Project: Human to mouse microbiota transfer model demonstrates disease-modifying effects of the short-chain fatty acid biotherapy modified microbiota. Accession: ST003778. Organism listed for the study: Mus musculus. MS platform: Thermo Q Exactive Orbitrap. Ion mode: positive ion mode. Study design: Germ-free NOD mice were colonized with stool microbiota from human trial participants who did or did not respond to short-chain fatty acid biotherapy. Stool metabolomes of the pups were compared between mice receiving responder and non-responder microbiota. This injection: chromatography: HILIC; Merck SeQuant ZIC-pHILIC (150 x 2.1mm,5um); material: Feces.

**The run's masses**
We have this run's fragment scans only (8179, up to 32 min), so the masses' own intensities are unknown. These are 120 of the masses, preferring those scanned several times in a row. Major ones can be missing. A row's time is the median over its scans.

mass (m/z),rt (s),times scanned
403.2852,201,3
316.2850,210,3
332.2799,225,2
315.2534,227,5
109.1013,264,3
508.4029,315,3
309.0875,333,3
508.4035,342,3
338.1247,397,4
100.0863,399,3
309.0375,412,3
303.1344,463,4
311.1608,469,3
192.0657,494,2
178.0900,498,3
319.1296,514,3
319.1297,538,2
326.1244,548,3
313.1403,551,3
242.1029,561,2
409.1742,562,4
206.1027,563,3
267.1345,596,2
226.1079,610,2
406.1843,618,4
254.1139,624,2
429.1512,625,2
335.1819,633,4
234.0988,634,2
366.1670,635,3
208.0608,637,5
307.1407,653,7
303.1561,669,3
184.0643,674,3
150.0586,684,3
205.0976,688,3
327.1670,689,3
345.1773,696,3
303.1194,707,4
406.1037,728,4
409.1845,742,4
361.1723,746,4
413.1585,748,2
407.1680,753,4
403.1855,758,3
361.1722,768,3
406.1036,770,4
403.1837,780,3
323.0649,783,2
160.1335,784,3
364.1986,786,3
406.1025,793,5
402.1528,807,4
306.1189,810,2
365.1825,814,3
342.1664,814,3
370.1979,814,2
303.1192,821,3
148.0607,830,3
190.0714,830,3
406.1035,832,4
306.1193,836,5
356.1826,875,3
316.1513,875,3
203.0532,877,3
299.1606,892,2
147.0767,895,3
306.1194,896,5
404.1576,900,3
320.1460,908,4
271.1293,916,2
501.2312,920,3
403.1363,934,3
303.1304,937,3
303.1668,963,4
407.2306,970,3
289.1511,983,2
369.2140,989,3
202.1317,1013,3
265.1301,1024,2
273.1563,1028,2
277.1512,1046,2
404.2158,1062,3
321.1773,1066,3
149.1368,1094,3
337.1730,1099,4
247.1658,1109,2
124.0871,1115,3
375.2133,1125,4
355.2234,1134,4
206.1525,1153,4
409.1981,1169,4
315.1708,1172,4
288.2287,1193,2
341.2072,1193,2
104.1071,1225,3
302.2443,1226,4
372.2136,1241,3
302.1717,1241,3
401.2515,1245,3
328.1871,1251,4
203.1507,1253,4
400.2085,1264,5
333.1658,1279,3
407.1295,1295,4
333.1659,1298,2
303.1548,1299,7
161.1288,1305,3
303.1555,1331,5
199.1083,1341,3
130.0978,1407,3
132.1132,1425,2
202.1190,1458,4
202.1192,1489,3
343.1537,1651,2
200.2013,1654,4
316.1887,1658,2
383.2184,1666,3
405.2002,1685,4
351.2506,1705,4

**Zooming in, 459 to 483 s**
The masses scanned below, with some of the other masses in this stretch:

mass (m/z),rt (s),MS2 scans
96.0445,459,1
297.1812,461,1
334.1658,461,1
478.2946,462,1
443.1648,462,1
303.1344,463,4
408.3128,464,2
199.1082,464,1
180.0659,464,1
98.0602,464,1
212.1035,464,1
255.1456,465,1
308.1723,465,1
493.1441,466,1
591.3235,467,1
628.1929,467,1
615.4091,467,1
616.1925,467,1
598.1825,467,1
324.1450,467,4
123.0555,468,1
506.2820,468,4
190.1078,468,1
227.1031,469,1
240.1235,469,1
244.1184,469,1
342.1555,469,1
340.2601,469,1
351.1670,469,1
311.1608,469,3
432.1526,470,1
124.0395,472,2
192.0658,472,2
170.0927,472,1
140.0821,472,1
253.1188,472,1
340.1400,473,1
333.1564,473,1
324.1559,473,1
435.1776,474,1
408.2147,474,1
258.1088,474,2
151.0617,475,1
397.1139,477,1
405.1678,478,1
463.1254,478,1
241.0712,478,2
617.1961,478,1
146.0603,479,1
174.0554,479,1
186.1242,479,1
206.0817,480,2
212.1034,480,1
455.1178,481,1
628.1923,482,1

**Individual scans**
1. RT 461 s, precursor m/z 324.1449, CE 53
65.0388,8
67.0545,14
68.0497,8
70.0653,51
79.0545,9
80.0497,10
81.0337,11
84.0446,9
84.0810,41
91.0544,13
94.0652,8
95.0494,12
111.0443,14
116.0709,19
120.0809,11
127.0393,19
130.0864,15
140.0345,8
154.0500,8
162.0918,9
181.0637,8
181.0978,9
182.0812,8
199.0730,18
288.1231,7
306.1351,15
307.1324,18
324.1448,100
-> Formula candidates: C16H22NO6+ 0.95. If right, neutral C16H21NO6, [M+H]+. If C16H22NO6+: assigned product ions: 306.1351 C16H20NO5+, 288.1231 C16H18NO4+, 182.0812 C9H12NO3+, 162.0918 C10H12NO+, 154.0500 C7H8NO3+, 140.0345 C6H6NO3+, 130.0864 C6H12NO2+, 127.0393 C6H7O3+, 120.0809 C8H10N+, 116.0709 C5H10NO2+, 111.0443 C6H7O2+, 95.0494 C6H7O+, 94.0652 C6H8N+, 91.0544 C7H7+, 84.0810 C5H10N+, 84.0446 C4H6NO+, 81.0337 C5H5O+, 80.0497 C5H6N+, 79.0545 C6H7+, 70.0653 C4H8N+, 68.0497 C4H6N+, 67.0545 C5H7+, 65.0388 C5H5+. The spectrum may be mixed.

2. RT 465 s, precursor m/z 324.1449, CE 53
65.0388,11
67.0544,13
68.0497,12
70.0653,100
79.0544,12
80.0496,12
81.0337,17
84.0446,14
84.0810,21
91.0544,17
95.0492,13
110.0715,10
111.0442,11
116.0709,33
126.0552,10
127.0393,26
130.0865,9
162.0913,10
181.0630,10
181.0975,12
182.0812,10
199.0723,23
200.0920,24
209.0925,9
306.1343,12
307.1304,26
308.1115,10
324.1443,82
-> Formula candidates: C16H22NO6+ 0.94. If right, neutral C16H21NO6, [M+H]+. If C16H22NO6+: fragments: 306.1343 C16H20NO5+, 200.0920 C9H14NO4+, 182.0812 C9H12NO3+, 162.0913 C10H12NO+, 130.0865 C6H12NO2+, 127.0393 C6H7O3+, 126.0552 C6H8NO2+, 116.0709 C5H10NO2+, 111.0442 C6H7O2+, 95.0492 C6H7O+, 91.0544 C7H7+, 84.0810 C5H10N+, 84.0446 C4H6NO+, 81.0337 C5H5O+, 80.0496 C5H6N+, 79.0544 C6H7+, 70.0653 C4H8N+, 68.0497 C4H6N+, 67.0544 C5H7+, 65.0388 C5H5+. The spectrum may be mixed.

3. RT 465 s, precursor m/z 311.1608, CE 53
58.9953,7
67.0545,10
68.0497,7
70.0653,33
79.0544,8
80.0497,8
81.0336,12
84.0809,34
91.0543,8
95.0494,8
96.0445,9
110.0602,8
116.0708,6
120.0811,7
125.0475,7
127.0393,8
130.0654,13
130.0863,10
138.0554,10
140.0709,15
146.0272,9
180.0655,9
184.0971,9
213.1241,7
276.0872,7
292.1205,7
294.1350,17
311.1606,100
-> Best ion formula, uncertain: C15H23N2O5+. (p = 0.73).
Peaks:
- m/z 67.0545 C5H7+
- m/z 68.0497 C4H6N+
- m/z 70.0653 C4H8N+
- m/z 79.0544 C6H7+
- m/z 80.0497 C5H6N+
- m/z 81.0336 C5H5O+
- m/z 84.0809 C5H10N+
- m/z 91.0543 C7H7+
- m/z 95.0494 C6H7O+
- m/z 96.0445 C5H6NO+
- m/z 110.0602 C6H8NO+
- m/z 116.0708 C5H10NO2+
- m/z 120.0811 C8H10N+
- m/z 125.0475 C6H7NO2+•
- m/z 127.0393 C6H7O3+
- m/z 130.0654 C9H8N+
- m/z 130.0863 C6H12NO2+
- m/z 138.0554 C7H8NO2+
- m/z 140.0709 C7H10NO2+
- m/z 180.0655 C9H10NO3+
- m/z 184.0971 C9H14NO3+
- m/z 213.1241 C10H17N2O3+ loss of C5H6O2
- m/z 294.1350 C15H20NO5+ loss of NH3
- m/z 311.1606 C15H23N2O5+ (precursor)

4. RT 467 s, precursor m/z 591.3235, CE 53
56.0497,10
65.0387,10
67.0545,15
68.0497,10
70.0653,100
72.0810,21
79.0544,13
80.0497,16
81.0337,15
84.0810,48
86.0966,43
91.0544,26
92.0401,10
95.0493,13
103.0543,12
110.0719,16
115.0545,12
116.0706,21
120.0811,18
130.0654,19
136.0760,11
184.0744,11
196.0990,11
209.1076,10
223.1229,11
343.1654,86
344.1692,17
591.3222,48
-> Low-mass fragments fit 136.0760 C8H10NO+, 130.0654 C9H8N+, 120.0811 C8H10N+, 116.0706 C5H10NO2+, 115.0545 C9H7+, 110.0719 C5H8N3+, 103.0543 C8H7+, 95.0493 C6H7O+, 91.0544 C7H7+, 86.0966 C5H12N+, 84.0810 C5H10N+, 81.0337 C5H5O+, 80.0497 C5H6N+, 79.0544 C6H7+, 72.0810 C4H10N+, 70.0653 C4H8N+, 68.0497 C4H6N+, 67.0545 C5H7+, 65.0387 C5H5+, 56.0497 C3H6N+.

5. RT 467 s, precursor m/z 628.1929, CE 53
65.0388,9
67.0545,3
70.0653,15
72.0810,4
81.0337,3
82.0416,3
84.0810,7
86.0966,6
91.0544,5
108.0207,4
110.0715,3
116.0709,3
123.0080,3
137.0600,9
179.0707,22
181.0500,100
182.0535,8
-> Formula candidates: C33H30N3O10+ 0.10. Low-mass fragments fit 137.0600 C8H9O2+, 91.0544 C7H7+, 86.0966 C5H12N+, 84.0810 C5H10N+, 70.0653 C4H8N+, 65.0388 C5H5+.

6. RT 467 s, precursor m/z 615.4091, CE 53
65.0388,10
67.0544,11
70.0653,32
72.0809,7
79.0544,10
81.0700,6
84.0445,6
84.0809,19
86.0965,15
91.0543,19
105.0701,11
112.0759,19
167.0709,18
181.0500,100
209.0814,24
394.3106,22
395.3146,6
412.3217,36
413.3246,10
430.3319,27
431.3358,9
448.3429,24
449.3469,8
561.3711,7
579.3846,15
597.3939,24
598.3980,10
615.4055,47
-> Low-mass fragments fit 167.0709 C9H11O3+, 112.0759 C6H10NO+, 105.0701 C8H9+, 91.0543 C7H7+, 86.0965 C5H12N+, 84.0809 C5H10N+, 84.0445 C4H6NO+, 81.0700 C6H9+, 79.0544 C6H7+, 72.0809 C4H10N+, 70.0653 C4H8N+, 67.0544 C5H7+, 65.0388 C5H5+.

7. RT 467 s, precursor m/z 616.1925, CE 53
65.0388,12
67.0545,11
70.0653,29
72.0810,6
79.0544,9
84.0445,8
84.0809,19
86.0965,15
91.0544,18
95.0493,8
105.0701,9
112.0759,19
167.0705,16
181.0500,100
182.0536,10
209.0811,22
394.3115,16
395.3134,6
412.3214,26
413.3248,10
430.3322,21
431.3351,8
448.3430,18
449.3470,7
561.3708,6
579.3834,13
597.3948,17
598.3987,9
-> Low-mass fragments fit 112.0759 C6H10NO+, 105.0701 C8H9+, 95.0493 C6H7O+, 91.0544 C7H7+, 86.0965 C5H12N+, 84.0809 C5H10N+, 84.0445 C4H6NO+, 79.0544 C6H7+, 72.0810 C4H10N+, 70.0653 C4H8N+, 67.0545 C5H7+, 65.0388 C5H5+. The spectrum may be mixed.

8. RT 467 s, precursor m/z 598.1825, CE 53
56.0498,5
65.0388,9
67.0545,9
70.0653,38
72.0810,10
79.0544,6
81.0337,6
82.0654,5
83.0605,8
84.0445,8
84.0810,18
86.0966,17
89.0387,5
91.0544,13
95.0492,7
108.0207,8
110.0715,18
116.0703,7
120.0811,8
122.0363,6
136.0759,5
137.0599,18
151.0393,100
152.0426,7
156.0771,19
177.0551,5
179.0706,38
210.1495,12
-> Formula candidates: C32H28N3O9+ 0.17. Low-mass fragments fit 156.0771 C6H10N3O2+, 136.0759 C8H10NO+, 120.0811 C8H10N+, 116.0703 C5H10NO2+, 110.0715 C5H8N3+, 95.0492 C6H7O+, 91.0544 C7H7+, 89.0387 C7H5+, 86.0966 C5H12N+, 84.0810 C5H10N+, 84.0445 C4H6NO+, 83.0605 C4H7N2+, 82.0654 C5H8N+, 81.0337 C5H5O+, 79.0544 C6H7+, 72.0810 C4H10N+, 70.0653 C4H8N+, 67.0545 C5H7+, 65.0388 C5H5+, 56.0498 C3H6N+.

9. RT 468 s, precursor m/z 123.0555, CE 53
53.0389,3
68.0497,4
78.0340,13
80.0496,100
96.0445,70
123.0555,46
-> C6H6N2O, seen as [M+H]+. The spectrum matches Nicotinamide, NC(=O)c1cccnc1 (MSI level 2). The isomer Isonicotinamide (NC(=O)c1ccncc1) fits about as well. Compound class: Pyridines and derivatives.
Peaks:
- m/z 53.0389 C4H5+ loss of C2H2N2O
- m/z 68.0497 C4H6N+ loss of C2HNO
- m/z 78.0340 C5H4N+ loss of CH3NO
- m/z 80.0496 C5H6N+ loss of HNCO
- m/z 96.0445 C5H6NO+ loss of HCN
- m/z 123.0555 C6H7N2O+ (precursor)

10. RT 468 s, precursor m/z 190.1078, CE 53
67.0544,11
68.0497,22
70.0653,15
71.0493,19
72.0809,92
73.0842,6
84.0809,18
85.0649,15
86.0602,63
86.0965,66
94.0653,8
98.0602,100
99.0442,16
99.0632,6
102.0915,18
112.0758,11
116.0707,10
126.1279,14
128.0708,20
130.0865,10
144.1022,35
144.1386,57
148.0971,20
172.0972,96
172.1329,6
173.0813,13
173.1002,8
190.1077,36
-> Composition C8H16NO4+; not identified further. (p = 1.00). Likely class: Carboxylic acids and derivatives.
Peaks:
- m/z 67.0544 C5H7+
- m/z 68.0497 C4H6N+
- m/z 70.0653 C4H8N+
- m/z 71.0493 C4H7O+
- m/z 72.0809 C4H10N+
- m/z 84.0809 C5H10N+
- m/z 85.0649 C5H9O+
- m/z 86.0602 C4H8NO+
- m/z 86.0965 C5H12N+
- m/z 94.0653 C6H8N+
- m/z 98.0602 C5H8NO+ loss of C3H8O3
- m/z 99.0442 C5H7O2+ loss of C3H9NO2
- m/z 102.0915 C5H12NO+ loss of C3H4O3
- m/z 112.0758 C6H10NO+ loss of C2H6O3
- m/z 116.0707 C5H10NO2+ loss of C3H6O2
- m/z 128.0708 C6H10NO2+ loss of C2H6O2
- m/z 130.0865 C6H12NO2+ loss of C2H4O2
- m/z 144.1022 C7H14NO2+ loss of CH2O2
- m/z 148.0971 C6H14NO3+ loss of C2H2O
- m/z 172.0972 C8H14NO3+ loss of H2O
- m/z 173.0813 C8H13O4+ loss of NH3
- m/z 190.1077 C8H16NO4+ (precursor)

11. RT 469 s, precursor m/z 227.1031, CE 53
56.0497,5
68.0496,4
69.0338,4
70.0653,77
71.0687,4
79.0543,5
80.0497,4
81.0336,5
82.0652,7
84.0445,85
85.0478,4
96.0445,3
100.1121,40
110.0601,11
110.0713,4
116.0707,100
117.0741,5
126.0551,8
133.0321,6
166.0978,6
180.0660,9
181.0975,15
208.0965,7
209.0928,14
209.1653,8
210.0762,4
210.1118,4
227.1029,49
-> Tentative: PyroGlu-Pro (C10H14N2O4, [M+H]+), C1(C(=O)O)CCCN1C(=O)C1CCC(=O)N1, or a close isomer. (Organic acids and derivatives > Carboxylic acids and derivatives).
Peaks:
- m/z 56.0497 C3H6N+
- m/z 70.0653 C4H8N+
- m/z 84.0445 C4H6NO+
- m/z 110.0601 C6H8NO+
- m/z 116.0707 C5H10NO2+
- m/z 126.0551 C6H8NO2+
- m/z 180.0660 C9H10NO3+ loss of CH5NO
- m/z 181.0975 C9H13N2O2+ loss of CH2O2
- m/z 209.0928 C10H13N2O3+ loss of H2O
- m/z 210.0762 C10H12NO4+ loss of NH3
- m/z 227.1029 C10H15N2O4+ (precursor)

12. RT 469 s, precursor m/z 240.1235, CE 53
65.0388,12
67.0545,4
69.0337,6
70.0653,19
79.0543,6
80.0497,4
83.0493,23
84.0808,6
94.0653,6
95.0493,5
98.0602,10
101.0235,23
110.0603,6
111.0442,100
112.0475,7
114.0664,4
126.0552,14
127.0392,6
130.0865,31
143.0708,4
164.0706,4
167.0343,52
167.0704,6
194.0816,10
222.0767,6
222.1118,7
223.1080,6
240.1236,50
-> C12H18NO4+; most likely C12H17NO4 as [M+H]+. No structure assigned. (p = 0.82).
Peaks:
- m/z 65.0388 C5H5+
- m/z 67.0545 C5H7+
- m/z 69.0337 C4H5O+
- m/z 70.0653 C4H8N+
- m/z 79.0543 C6H7+
- m/z 80.0497 C5H6N+
- m/z 83.0493 C5H7O+
- m/z 84.0808 C5H10N+
- m/z 94.0653 C6H8N+
- m/z 95.0493 C6H7O+
- m/z 98.0602 C5H8NO+
- m/z 101.0235 C4H5O3+
- m/z 110.0603 C6H8NO+
- m/z 111.0442 C6H7O2+
- m/z 126.0552 C6H8NO2+
- m/z 127.0392 C6H7O3+
- m/z 130.0865 C6H12NO2+
- m/z 164.0706 C9H10NO2+ loss of C3H8O2
- m/z 167.0343 C8H7O4+ loss of C4H11N
- m/z 167.0704 C9H11O3+ loss of C3H7NO
- m/z 194.0816 C10H12NO3+ loss of C2H6O
- m/z 240.1236 C12H18NO4+ (precursor)

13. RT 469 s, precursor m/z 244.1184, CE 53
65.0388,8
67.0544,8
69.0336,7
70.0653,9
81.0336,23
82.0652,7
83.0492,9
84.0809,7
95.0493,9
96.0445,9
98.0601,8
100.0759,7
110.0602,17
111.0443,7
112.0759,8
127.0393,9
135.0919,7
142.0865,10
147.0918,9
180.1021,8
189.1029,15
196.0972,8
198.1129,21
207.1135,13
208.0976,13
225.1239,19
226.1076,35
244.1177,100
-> Best ion formula, uncertain: C11H18NO5+. (p = 0.66).
Peaks:
- m/z 65.0388 C5H5+
- m/z 67.0544 C5H7+
- m/z 69.0336 C4H5O+
- m/z 70.0653 C4H8N+
- m/z 81.0336 C5H5O+
- m/z 82.0652 C5H8N+
- m/z 83.0492 C5H7O+
- m/z 84.0809 C5H10N+
- m/z 95.0493 C6H7O+
- m/z 96.0445 C5H6NO+
- m/z 98.0601 C5H8NO+
- m/z 100.0759 C5H10NO+
- m/z 110.0602 C6H8NO+
- m/z 111.0443 C6H7O2+
- m/z 112.0759 C6H10NO+
- m/z 127.0393 C6H7O3+
- m/z 142.0865 C7H12NO2+
- m/z 180.1021 C10H14NO2+ loss of CH2O2 + H2O
- m/z 196.0972 C10H14NO3+ loss of CH4O2
- m/z 198.1129 C10H16NO3+ loss of CH2O2
- m/z 208.0976 C11H14NO3+ loss of 2 H2O
- m/z 226.1076 C11H16NO4+ loss of H2O
- m/z 244.1177 C11H18NO5+ (precursor)

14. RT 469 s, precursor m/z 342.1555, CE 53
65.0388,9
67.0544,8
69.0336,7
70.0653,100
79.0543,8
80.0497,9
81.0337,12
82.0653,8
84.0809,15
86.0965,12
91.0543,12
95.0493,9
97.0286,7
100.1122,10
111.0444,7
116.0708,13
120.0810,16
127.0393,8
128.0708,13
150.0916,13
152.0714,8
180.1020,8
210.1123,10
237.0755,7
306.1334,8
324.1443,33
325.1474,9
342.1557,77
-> Level 4: C16H24NO7+.
Peaks:
- m/z 65.0388 C5H5+
- m/z 67.0544 C5H7+
- m/z 69.0336 C4H5O+
- m/z 70.0653 C4H8N+
- m/z 79.0543 C6H7+
- m/z 80.0497 C5H6N+
- m/z 81.0337 C5H5O+
- m/z 82.0653 C5H8N+
- m/z 84.0809 C5H10N+
- m/z 86.0965 C5H12N+
- m/z 91.0543 C7H7+
- m/z 95.0493 C6H7O+
- m/z 97.0286 C5H5O2+
- m/z 100.1122 C6H14N+
- m/z 111.0444 C6H7O2+
- m/z 116.0708 C5H10NO2+
- m/z 120.0810 C8H10N+
- m/z 127.0393 C6H7O3+
- m/z 128.0708 C6H10NO2+
- m/z 150.0916 C9H12NO+
- m/z 152.0714 C8H10NO2+
- m/z 180.1020 C10H14NO2+
- m/z 210.1123 C11H16NO3+
- m/z 237.0755 C12H13O5+
- m/z 306.1334 C16H20NO5+ loss of 2 H2O
- m/z 324.1443 C16H22NO6+ loss of H2O
- m/z 342.1557 C16H24NO7+ (precursor)

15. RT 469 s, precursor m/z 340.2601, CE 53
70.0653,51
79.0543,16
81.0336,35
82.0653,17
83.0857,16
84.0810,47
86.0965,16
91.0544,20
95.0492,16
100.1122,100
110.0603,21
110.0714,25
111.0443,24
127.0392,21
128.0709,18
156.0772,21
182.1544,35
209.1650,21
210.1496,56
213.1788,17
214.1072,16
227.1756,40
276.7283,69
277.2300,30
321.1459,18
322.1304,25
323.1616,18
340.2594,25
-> Low-mass fragments fit 156.0772 C6H10N3O2+, 128.0709 C6H10NO2+, 127.0392 C6H7O3+, 111.0443 C6H7O2+, 110.0714 C5H8N3+, 110.0603 C6H8NO+, 100.1122 C6H14N+, 95.0492 C6H7O+, 91.0544 C7H7+, 86.0965 C5H12N+, 84.0810 C5H10N+, 83.0857 C6H11+, 82.0653 C5H8N+, 81.0336 C5H5O+, 79.0543 C6H7+, 70.0653 C4H8N+. The spectrum may be mixed.

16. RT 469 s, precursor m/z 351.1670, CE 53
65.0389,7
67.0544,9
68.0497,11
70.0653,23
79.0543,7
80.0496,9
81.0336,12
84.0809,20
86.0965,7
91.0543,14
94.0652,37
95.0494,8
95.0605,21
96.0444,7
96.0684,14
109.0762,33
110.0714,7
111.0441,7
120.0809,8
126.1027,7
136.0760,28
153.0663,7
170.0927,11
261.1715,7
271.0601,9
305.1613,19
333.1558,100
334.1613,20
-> Level 4: C16H22N4O5 | [M+H]+.
Peaks:
- m/z 65.0389 C5H5+
- m/z 67.0544 C5H7+
- m/z 68.0497 C4H6N+
- m/z 70.0653 C4H8N+
- m/z 79.0543 C6H7+
- m/z 80.0496 C5H6N+
- m/z 81.0336 C5H5O+
- m/z 84.0809 C5H10N+
- m/z 86.0965 C5H12N+
- m/z 91.0543 C7H7+
- m/z 94.0652 C6H8N+
- m/z 95.0494 C6H7O+
- m/z 95.0605 C5H7N2+
- m/z 96.0444 C5H6NO+
- m/z 109.0762 C6H9N2+
- m/z 110.0714 C5H8N3+
- m/z 111.0441 C6H7O2+
- m/z 120.0809 C8H10N+
- m/z 126.1027 C6H12N3+
- m/z 136.0760 C8H10NO+
- m/z 153.0663 C7H9N2O2+
- m/z 170.0927 C7H12N3O2+
- m/z 261.1715 C14H21N4O+ loss of C2H2O4
- m/z 305.1613 C15H21N4O3+ loss of CH2O2
- m/z 333.1558 C16H21N4O4+ loss of H2O

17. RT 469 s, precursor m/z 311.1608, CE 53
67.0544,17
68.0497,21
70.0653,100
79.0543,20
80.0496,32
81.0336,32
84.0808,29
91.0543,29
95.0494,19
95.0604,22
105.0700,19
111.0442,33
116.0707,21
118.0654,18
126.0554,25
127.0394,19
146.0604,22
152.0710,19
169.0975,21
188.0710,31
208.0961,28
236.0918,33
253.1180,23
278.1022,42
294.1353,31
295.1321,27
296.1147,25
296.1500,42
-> Best ion formula, uncertain: C15H23N2O5+. (p = 0.61).
Peaks:
- m/z 67.0544 C5H7+
- m/z 68.0497 C4H6N+
- m/z 70.0653 C4H8N+
- m/z 79.0543 C6H7+
- m/z 80.0496 C5H6N+
- m/z 81.0336 C5H5O+
- m/z 84.0808 C5H10N+
- m/z 91.0543 C7H7+
- m/z 95.0494 C6H7O+
- m/z 95.0604 C5H7N2+
- m/z 105.0700 C8H9+
- m/z 111.0442 C6H7O2+
- m/z 116.0707 C5H10NO2+
- m/z 118.0654 C8H8N+
- m/z 126.0554 C6H8NO2+
- m/z 127.0394 C6H7O3+
- m/z 146.0604 C9H8NO+
- m/z 152.0710 C8H10NO2+
- m/z 169.0975 C8H13N2O2+
- m/z 236.0918 C12H14NO4+ loss of C3H9NO
- m/z 253.1180 C12H17N2O4+ loss of C3H6O

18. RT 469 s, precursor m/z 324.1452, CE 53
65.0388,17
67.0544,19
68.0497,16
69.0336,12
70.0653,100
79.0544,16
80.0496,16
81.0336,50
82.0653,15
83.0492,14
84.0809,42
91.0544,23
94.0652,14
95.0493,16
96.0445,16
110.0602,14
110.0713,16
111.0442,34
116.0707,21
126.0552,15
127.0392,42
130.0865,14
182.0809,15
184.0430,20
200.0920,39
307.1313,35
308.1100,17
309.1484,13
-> Formula candidates: C16H22NO6+ 0.56. If C16H22NO6+: fragment formulas: 200.0920 C9H14NO4+, 182.0809 C9H12NO3+, 127.0392 C6H7O3+, 111.0442 C6H7O2+, 95.0493 C6H7O+, 91.0544 C7H7+, 83.0492 C5H7O+, 81.0336 C5H5O+, 79.0544 C6H7+, 69.0336 C4H5O+, 67.0544 C5H7+, 65.0388 C5H5+. The spectrum may be mixed.

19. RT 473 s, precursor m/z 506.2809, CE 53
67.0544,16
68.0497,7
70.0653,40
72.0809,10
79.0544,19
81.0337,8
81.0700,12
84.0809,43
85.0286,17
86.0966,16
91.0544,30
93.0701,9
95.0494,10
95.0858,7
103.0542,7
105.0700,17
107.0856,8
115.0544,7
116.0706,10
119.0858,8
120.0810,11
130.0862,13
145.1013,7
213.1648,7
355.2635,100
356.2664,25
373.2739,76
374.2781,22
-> Low-mass fragments fit 145.1013 C11H13+, 130.0862 C6H12NO2+, 120.0810 C8H10N+, 119.0858 C9H11+, 116.0706 C5H10NO2+, 115.0544 C9H7+, 107.0856 C8H11+, 105.0700 C8H9+, 103.0542 C8H7+, 95.0858 C7H11+, 95.0494 C6H7O+, 93.0701 C7H9+, 91.0544 C7H7+, 86.0966 C5H12N+, 85.0286 C4H5O2+, 84.0809 C5H10N+, 81.0700 C6H9+, 81.0337 C5H5O+, 79.0544 C6H7+, 72.0809 C4H10N+, 70.0653 C4H8N+, 68.0497 C4H6N+, 67.0544 C5H7+.

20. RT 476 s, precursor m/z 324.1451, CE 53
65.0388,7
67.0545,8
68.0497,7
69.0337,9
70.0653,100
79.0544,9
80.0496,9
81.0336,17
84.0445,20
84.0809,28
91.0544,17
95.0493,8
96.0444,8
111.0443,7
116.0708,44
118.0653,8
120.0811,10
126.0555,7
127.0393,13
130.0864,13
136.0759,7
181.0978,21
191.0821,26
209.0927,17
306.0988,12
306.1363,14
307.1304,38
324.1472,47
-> Low-mass fragments fit 136.0759 C8H10NO+, 130.0864 C6H12NO2+, 127.0393 C6H7O3+, 126.0555 C6H8NO2+, 120.0811 C8H10N+, 118.0653 C8H8N+, 116.0708 C5H10NO2+, 111.0443 C6H7O2+, 96.0444 C5H6NO+, 95.0493 C6H7O+, 91.0544 C7H7+, 84.0809 C5H10N+, 84.0445 C4H6NO+, 81.0336 C5H5O+, 80.0496 C5H6N+, 79.0544 C6H7+, 70.0653 C4H8N+, 69.0337 C4H5O+, 68.0497 C4H6N+, 67.0545 C5H7+, 65.0388 C5H5+. The spectrum may be mixed.

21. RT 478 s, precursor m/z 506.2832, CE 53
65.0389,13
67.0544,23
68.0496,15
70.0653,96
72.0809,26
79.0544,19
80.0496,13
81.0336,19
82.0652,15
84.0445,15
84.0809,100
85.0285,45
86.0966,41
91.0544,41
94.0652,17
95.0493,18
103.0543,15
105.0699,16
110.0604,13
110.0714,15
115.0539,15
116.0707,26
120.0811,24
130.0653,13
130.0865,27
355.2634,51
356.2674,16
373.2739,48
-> Formula candidates: C31H41NO3P+ 0.09. Low-mass fragments fit 130.0865 C6H12NO2+, 130.0653 C9H8N+, 120.0811 C8H10N+, 116.0707 C5H10NO2+, 115.0539 C9H7+, 110.0714 C5H8N3+, 110.0604 C6H8NO+, 105.0699 C8H9+, 103.0543 C8H7+, 95.0493 C6H7O+, 94.0652 C6H8N+, 91.0544 C7H7+, 86.0966 C5H12N+, 85.0285 C4H5O2+, 84.0809 C5H10N+, 84.0445 C4H6NO+, 82.0652 C5H8N+, 81.0336 C5H5O+, 80.0496 C5H6N+, 79.0544 C6H7+, 72.0809 C4H10N+, 70.0653 C4H8N+, 68.0496 C4H6N+, 67.0544 C5H7+, 65.0389 C5H5+. The spectrum may be mixed.

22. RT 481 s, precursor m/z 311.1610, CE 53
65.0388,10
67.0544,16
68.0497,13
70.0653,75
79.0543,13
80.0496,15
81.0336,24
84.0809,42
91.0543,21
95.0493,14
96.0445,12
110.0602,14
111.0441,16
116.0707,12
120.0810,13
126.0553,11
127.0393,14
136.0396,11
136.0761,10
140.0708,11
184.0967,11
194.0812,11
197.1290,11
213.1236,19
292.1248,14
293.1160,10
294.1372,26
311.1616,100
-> Best ion formula, uncertain: C15H23N2O5+. (p = 0.73) The spectrum may be mixed.
Peaks:
- m/z 65.0388 C5H5+
- m/z 67.0544 C5H7+
- m/z 68.0497 C4H6N+
- m/z 70.0653 C4H8N+
- m/z 79.0543 C6H7+
- m/z 80.0496 C5H6N+
- m/z 81.0336 C5H5O+
- m/z 84.0809 C5H10N+
- m/z 91.0543 C7H7+
- m/z 95.0493 C6H7O+
- m/z 96.0445 C5H6NO+
- m/z 110.0602 C6H8NO+
- m/z 111.0441 C6H7O2+
- m/z 116.0707 C5H10NO2+
- m/z 120.0810 C8H10N+
- m/z 126.0553 C6H8NO2+
- m/z 127.0393 C6H7O3+
- m/z 136.0396 C7H6NO2+
- m/z 136.0761 C8H10NO+
- m/z 140.0708 C7H10NO2+
- m/z 184.0967 C9H14NO3+
- m/z 194.0812 C10H12NO3+
- m/z 197.1290 C10H17N2O2+
- m/z 213.1236 C10H17N2O3+ loss of C5H6O2
- m/z 311.1616 C15H23N2O5+ (precursor)

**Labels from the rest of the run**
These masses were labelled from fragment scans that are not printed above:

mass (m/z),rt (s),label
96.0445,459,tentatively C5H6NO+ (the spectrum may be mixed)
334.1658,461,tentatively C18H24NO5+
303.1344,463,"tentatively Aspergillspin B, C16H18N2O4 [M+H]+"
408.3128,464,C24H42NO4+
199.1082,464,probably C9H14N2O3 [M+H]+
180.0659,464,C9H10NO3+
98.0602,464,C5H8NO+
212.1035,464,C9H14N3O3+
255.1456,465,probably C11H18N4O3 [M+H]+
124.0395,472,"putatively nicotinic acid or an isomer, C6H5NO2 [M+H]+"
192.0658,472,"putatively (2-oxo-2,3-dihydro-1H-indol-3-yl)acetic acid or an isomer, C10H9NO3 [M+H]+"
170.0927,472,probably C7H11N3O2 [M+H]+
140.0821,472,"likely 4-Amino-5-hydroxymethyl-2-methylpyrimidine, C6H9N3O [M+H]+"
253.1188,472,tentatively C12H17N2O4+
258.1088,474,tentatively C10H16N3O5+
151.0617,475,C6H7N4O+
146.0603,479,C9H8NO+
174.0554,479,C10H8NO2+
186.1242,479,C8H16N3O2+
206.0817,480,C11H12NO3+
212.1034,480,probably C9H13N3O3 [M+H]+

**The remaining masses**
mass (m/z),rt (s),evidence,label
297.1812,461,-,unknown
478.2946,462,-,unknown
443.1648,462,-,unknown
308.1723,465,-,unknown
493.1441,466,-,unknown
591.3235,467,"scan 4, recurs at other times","unknown (perhaps background, or a peak's tail)"
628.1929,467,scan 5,unknown
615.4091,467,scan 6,unknown
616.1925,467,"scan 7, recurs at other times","unknown (perhaps background, or a peak's tail)"
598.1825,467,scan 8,unknown
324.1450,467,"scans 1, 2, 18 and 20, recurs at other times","unknown (perhaps background, or a peak's tail)"
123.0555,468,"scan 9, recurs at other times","putatively Nicotinamide or an isomer, C6H6N2O [M+H]+ (perhaps background, or a peak's tail)"
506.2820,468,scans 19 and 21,unknown
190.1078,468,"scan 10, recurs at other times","C8H16NO4+ (perhaps background, or a peak's tail)"
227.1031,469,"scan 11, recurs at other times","tentatively PyroGlu-Pro or an isomer, C10H14N2O4 [M+H]+ (perhaps background, or a peak's tail)"
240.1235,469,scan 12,probably C12H17NO4 [M+H]+
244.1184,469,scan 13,tentatively C11H18NO5+
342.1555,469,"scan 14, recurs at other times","C16H24NO7+ (perhaps background, or a peak's tail)"
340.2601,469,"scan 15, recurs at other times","unknown (perhaps background, or a peak's tail)"
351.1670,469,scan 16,probably C16H22N4O5 [M+H]+
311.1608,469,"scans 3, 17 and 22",tentatively C15H23N2O5+
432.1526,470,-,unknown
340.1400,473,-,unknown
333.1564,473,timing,probably [M+H-H2O]+ of the molecule that gives 351.1670 (C16H22N4O5)
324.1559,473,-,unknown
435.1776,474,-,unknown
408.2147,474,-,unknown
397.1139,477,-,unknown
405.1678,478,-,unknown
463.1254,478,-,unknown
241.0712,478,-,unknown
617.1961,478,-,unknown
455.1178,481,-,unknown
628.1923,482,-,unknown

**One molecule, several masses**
- At 469 s, 2 masses probably come from one molecule, C16H22N4O5: 351.1670 [M+H]+ and 333.1564 [M+H-H2O]+.